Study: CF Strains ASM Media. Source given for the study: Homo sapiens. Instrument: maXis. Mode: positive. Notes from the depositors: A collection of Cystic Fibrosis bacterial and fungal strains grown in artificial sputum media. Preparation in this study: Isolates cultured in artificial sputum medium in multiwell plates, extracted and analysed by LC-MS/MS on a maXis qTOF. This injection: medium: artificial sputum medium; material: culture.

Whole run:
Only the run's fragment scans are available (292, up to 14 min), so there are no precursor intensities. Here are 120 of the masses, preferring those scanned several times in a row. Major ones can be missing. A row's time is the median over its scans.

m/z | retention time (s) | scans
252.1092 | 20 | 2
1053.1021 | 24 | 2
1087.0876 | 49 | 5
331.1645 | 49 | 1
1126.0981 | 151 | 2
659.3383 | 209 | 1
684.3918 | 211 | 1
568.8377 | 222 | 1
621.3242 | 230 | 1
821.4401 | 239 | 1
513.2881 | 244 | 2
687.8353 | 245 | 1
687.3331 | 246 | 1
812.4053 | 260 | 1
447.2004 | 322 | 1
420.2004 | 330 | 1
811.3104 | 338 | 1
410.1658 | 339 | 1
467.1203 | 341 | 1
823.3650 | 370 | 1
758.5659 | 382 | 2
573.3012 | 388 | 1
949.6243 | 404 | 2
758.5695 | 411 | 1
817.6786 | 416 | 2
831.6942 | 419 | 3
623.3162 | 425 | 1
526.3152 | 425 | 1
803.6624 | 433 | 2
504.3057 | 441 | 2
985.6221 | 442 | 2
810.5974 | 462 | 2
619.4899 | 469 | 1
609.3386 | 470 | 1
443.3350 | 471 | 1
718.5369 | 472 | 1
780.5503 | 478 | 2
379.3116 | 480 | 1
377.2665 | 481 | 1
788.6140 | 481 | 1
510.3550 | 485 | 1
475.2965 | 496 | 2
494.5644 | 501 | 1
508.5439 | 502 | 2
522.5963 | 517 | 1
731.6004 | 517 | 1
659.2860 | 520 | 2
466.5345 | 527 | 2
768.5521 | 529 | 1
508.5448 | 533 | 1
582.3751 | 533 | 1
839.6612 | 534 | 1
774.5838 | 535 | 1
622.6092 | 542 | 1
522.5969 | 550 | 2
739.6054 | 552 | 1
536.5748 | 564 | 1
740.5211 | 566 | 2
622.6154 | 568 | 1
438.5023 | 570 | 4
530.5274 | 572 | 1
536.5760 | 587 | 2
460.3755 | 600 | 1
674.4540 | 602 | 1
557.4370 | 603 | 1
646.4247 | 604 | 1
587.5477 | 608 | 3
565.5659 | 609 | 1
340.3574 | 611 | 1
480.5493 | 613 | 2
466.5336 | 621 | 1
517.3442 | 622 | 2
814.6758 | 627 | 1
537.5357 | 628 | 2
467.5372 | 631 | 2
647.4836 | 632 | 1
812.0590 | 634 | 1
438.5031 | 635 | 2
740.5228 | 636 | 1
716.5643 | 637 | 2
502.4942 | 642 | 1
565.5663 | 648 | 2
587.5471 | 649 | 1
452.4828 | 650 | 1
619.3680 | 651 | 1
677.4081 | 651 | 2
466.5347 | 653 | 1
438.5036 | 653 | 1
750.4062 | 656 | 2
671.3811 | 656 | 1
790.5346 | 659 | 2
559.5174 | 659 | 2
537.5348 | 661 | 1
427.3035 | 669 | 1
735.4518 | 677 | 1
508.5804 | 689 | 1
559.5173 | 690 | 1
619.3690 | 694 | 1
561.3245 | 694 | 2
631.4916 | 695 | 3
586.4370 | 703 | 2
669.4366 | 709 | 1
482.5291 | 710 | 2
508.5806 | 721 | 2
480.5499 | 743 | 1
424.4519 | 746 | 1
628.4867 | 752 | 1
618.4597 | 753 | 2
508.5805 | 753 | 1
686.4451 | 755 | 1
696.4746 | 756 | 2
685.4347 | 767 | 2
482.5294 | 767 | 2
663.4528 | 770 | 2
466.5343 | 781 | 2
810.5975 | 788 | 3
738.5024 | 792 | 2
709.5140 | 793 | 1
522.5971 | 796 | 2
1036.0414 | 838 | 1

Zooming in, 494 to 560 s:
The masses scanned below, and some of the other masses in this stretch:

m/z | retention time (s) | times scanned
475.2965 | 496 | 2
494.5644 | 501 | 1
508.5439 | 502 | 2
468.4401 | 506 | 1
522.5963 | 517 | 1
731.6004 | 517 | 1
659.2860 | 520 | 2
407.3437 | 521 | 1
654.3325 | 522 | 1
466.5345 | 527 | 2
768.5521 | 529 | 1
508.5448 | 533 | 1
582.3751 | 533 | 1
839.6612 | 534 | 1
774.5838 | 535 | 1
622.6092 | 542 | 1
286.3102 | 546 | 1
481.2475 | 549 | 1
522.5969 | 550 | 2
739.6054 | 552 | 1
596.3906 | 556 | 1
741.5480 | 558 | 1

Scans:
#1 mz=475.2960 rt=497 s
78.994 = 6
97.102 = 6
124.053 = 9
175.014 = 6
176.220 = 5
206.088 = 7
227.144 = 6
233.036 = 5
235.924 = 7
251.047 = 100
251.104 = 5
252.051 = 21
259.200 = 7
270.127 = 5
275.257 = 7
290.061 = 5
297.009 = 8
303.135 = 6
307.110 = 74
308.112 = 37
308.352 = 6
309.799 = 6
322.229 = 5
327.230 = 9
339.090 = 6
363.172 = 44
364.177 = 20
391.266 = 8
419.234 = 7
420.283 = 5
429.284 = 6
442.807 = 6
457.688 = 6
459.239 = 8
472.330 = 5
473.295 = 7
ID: Ion formula probably C28H44O4P+. Confidence 0.60. Likely class: Organic phosphoric acids and derivatives.
Peaks: 97.102 C7H13+; 227.144 C16H19O+; 233.036 C12H10O3P+; 251.047 C12H12O4P+; 307.110 C16H20O4P+ loss of C12H24; 363.172 C20H28O4P+ loss of C8H16; 419.234 C24H36O4P+ loss of C4H8
Possible structures for C28H43O4P [M+H]+ (probability): 0.21 CC(C)(C)CC(C)(C)c1ccc(OP(=O)(O)Oc2ccc(C(C)(C)CC(C)(C)C)cc2)cc1; 0.15 bis(4-tert-butylphenyl) 2-ethylhexyl phosphate, CCCCC(CC)COP(=O)(Oc1ccc(C(C)(C)C)cc1)Oc1ccc(C(C)(C)C)cc1; 0.05 bis(2,4-ditert-butylphenyl) hydrogen phosphate, CC(C)(C)c1ccc(OP(=O)(O)Oc2ccc(C(C)(C)C)cc2C(C)(C)C)c(C(C)(C)C)c1; 0.04 bis(4-octylphenyl) hydrogen phosphate, CCCCCCCCc1ccc(OP(=O)(O)Oc2ccc(CCCCCCCC)cc2)cc1; 0.55 something else

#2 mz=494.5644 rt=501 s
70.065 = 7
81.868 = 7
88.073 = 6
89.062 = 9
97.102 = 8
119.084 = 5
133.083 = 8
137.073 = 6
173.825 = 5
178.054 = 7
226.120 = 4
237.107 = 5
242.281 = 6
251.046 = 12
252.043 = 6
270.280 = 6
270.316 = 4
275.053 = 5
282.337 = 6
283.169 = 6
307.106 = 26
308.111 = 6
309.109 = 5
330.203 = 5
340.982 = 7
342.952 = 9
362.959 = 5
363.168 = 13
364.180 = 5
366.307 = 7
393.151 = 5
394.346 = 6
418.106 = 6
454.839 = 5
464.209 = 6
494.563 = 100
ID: Ion formula probably C34H72N+. A better scan would help confirm this.

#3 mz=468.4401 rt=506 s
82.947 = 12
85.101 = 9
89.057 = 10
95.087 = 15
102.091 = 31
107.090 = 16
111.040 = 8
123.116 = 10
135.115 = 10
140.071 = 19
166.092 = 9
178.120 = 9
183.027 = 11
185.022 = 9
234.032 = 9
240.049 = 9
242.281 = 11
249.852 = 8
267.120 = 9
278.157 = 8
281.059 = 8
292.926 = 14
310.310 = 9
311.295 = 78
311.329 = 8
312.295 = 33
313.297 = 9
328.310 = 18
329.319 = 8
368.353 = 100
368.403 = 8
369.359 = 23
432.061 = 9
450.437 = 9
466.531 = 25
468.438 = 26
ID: Ion formula probably C29H58NO3+. Confidence 0.61.
Peaks: 85.101 C6H13+; 102.091 C5H12NO+; 123.116 C9H15+; 140.071 C7H10NO2+; 310.310 C20H40NO+ loss of C9H18O2; 311.295 C20H39O2+ loss of C9H19NO; 311.329 C21H43O+ loss of C8H15NO2; 368.353 C23H46NO2+ loss of C6H12O; 468.438 precursor

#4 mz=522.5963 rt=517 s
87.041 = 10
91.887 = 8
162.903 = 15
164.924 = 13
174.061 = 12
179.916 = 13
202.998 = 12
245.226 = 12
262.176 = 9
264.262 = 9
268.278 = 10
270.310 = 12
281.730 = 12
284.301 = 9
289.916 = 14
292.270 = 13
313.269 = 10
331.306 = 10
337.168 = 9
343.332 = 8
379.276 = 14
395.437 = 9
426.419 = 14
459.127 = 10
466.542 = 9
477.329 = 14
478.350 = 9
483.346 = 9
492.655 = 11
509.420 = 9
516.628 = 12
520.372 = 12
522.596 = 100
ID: Ion formula probably C36H76N+. A better scan would help confirm this. Some main peaks are unassigned, so the spectrum may be mixed.

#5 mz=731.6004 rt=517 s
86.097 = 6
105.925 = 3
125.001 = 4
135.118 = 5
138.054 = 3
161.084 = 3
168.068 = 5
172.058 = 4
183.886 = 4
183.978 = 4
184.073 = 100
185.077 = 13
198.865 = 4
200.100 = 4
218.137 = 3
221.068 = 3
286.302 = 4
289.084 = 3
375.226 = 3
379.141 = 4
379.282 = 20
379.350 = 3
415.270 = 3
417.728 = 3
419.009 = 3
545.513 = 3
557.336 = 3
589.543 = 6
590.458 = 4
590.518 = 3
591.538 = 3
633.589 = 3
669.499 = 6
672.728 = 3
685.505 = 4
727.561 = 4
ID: The ion is C41H84N2O6P+. A better scan would help confirm this. Confidence 0.91.
Peaks: 86.097 C5H12N+; 135.118 C10H15+; 184.073 C5H15NO4P+; 590.458 C32H65NO6P+ loss of C9H19N

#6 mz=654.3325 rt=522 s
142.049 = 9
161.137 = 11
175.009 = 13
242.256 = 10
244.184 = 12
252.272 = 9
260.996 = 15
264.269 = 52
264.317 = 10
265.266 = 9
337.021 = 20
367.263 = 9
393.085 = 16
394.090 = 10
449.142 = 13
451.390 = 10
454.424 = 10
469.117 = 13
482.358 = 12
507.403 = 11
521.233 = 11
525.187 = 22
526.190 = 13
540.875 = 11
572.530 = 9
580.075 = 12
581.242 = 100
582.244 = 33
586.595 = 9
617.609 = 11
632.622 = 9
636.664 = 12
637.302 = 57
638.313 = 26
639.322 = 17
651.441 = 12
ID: Ion formula probably C33H54NO8P2+. The call may need more than this one scan. Confidence 0.68.
Peaks: 264.269 C18H34N+; 393.085 C15H23O8P2+; 451.390 C32H51O+; 469.117 C21H27O8P2+ loss of C12H27N; 581.242 C29H43O8P2+ loss of C4H11N; 637.302 C33H51O8P2+ loss of NH3

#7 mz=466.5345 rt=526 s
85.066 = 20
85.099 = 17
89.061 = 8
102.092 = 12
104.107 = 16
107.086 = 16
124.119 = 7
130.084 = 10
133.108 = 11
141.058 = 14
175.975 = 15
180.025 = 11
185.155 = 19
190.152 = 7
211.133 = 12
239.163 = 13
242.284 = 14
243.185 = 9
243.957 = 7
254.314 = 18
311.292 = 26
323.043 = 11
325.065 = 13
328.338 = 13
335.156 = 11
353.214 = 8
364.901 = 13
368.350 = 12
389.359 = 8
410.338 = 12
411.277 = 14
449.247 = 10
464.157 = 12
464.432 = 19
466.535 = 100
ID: Ion formula probably C32H68N+. Some main peaks are unassigned, so the spectrum may be mixed.

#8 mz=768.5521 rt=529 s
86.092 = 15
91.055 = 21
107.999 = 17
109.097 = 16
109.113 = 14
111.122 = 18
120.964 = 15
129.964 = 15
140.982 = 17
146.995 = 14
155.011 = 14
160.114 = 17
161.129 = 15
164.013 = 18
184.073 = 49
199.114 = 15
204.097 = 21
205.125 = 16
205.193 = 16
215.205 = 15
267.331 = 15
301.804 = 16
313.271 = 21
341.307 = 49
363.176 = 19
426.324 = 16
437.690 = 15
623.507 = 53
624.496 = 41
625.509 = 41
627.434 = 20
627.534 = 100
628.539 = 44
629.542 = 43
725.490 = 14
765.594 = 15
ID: Ion formula probably C43H79NO8P+. Confidence 0.84. Likely class: Glycerophospholipids.
Peaks: 91.055 C7H7+; 155.011 C3H8O5P+; 184.073 C5H15NO4P+; 205.193 C15H25+; 341.307 C21H41O3+; 426.324 C24H44NO5+; 623.507 C41H67O4+; 627.434 C35H64O7P+ loss of C8H15NO; 627.534 C41H71O4+ loss of C2H8NO4P

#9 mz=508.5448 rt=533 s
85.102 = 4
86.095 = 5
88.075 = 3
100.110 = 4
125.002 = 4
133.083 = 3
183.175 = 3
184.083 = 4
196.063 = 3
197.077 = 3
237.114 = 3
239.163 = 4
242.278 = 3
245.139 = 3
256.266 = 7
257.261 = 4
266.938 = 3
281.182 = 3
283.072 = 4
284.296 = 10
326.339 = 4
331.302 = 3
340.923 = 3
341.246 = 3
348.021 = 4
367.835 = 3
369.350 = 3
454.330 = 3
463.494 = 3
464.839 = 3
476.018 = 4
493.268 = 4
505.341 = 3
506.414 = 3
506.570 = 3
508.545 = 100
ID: Ion formula probably C34H70NO+.

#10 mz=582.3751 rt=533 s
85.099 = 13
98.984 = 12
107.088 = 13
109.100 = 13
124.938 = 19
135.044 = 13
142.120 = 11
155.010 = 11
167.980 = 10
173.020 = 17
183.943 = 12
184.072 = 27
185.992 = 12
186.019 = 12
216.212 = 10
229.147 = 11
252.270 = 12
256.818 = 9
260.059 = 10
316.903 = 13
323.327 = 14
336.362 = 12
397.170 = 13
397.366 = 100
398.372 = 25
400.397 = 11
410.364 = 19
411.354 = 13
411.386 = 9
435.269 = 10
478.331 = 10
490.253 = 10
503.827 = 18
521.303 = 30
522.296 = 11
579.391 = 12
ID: Ion formula probably C28H57NO9P+. Confidence 0.59. Likely class: Glycerophospholipids.
Peaks: 98.984 H4O4P+; 109.100 C8H13+; 135.044 C8H7O2+; 155.010 C3H8O5P+; 173.020 C3H10O6P+; 252.270 C17H34N+; 336.362 C23H46N+; 397.366 C25H49O3+ loss of C3H8NO6P; 410.364 C25H48NO3+ loss of C3H9O6P; 411.386 C26H51O3+ loss of C2H6NO6P; 435.269 C25H40O4P+; 478.331 C24H49NO6P+ loss of C4H8O3

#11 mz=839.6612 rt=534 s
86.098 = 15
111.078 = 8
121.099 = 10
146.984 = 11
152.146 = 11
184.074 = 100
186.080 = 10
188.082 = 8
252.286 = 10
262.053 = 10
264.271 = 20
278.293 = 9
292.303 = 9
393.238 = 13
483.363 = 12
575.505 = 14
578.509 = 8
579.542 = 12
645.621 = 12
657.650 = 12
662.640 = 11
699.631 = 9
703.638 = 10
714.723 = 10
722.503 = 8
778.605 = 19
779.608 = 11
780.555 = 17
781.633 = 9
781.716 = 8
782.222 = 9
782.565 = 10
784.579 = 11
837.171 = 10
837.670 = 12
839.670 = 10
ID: A weak lead: PC O-40:5, C48H88NO7P, [M+NH4]+. Confidence 0.58.
Peaks: 86.098 C5H12N+; 146.984 C4H4O4P+; 264.271 C18H34N+; 483.363 C28H52O4P+; 778.605 C46H85NO6P+ loss of C2H7NO; 779.608 C45H84N2O6P+ loss of C3H8O; 839.670 precursor

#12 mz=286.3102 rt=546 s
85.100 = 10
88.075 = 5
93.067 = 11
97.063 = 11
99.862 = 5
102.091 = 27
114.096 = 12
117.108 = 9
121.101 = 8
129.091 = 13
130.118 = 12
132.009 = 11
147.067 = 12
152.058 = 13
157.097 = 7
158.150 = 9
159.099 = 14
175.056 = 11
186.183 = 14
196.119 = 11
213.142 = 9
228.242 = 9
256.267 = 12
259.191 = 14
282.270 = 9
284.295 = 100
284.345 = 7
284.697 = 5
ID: The ion is C18H40NO+.

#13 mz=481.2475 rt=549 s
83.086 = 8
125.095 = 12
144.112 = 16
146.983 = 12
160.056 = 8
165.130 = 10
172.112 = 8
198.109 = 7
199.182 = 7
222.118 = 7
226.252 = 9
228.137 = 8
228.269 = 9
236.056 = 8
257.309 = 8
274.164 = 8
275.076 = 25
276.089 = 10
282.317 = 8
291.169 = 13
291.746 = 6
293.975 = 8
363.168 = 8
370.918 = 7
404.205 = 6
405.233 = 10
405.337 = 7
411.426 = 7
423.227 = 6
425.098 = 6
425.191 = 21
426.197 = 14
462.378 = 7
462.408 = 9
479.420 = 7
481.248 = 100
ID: Small ions: 172.112 C12H14N+, 144.112 C6H14N3O+, 83.086 C6H11+. Formula: undetermined. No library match.

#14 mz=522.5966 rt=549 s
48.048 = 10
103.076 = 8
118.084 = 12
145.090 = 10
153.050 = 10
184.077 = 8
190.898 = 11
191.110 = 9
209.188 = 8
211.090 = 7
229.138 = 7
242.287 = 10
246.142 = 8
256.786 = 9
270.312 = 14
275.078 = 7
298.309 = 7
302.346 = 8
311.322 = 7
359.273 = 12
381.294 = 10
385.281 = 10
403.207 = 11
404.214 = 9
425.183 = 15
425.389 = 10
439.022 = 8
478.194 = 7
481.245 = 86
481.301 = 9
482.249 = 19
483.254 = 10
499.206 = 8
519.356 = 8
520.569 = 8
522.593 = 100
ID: Ion formula probably C36H76N+. Some main peaks are unassigned, so the spectrum may be mixed.

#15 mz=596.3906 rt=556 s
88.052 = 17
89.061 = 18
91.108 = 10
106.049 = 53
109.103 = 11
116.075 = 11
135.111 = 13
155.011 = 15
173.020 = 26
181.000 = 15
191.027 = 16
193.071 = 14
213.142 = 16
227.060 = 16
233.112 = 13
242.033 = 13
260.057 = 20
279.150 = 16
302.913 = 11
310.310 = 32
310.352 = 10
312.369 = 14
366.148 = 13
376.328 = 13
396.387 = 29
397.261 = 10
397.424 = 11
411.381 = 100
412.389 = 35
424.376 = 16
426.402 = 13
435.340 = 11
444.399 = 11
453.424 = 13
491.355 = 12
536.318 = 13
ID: Probably LPS 23:0, C29H58NO9P, as [M+H]+. A better scan would help confirm this. Confidence 0.77.
Peaks: 89.061 C4H9O2+; 106.049 C3H8NO3+; 155.011 C3H8O5P+; 173.020 C3H10O6P+; 193.071 C7H13O6+; 310.310 C20H40NO+; 396.387 C25H50NO2+; 411.381 C26H51O3+ loss of C3H8NO6P; 424.376 C26H50NO3+ loss of C3H9O6P

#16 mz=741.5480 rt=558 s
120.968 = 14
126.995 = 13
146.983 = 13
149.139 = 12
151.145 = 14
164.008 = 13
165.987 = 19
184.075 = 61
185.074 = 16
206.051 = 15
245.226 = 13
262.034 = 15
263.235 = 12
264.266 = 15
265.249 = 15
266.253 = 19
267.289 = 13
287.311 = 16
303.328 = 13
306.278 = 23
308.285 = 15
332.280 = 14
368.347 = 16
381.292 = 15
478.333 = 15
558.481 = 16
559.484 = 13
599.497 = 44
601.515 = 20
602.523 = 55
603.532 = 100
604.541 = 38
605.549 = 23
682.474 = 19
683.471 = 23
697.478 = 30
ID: Mass differences fit C3H9N to 682.474. Small ions: 149.139 C5H17N4O+. Formula: undetermined. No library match.

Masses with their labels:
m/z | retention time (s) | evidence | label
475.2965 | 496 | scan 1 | tentatively C28H44O4P+
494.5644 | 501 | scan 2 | tentatively C34H72N+
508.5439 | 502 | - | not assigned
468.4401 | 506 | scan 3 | tentatively C29H58NO3+
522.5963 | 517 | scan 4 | tentatively C36H76N+ (the spectrum may be mixed)
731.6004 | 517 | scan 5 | probably C41H84N2O6P+
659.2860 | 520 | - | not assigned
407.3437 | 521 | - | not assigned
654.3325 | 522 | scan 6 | tentatively C33H54NO8P2+
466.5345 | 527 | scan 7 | tentatively C32H68N+ (the spectrum may be mixed)
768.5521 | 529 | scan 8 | tentatively C43H79NO8P+
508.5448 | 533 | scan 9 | tentatively C34H70NO+
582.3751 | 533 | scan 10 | tentatively C28H57NO9P+
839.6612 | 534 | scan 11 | tentatively PC O-40:5, C48H88NO7P [M+NH4]+
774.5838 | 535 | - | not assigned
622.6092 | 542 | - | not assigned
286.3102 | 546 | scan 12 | probably C18H40NO+
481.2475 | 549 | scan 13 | not assigned
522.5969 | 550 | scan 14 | tentatively C36H76N+ (the spectrum may be mixed)
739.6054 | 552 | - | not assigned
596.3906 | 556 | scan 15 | likely LPS 23:0, C29H58NO9P [M+H]+
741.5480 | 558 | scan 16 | not assigned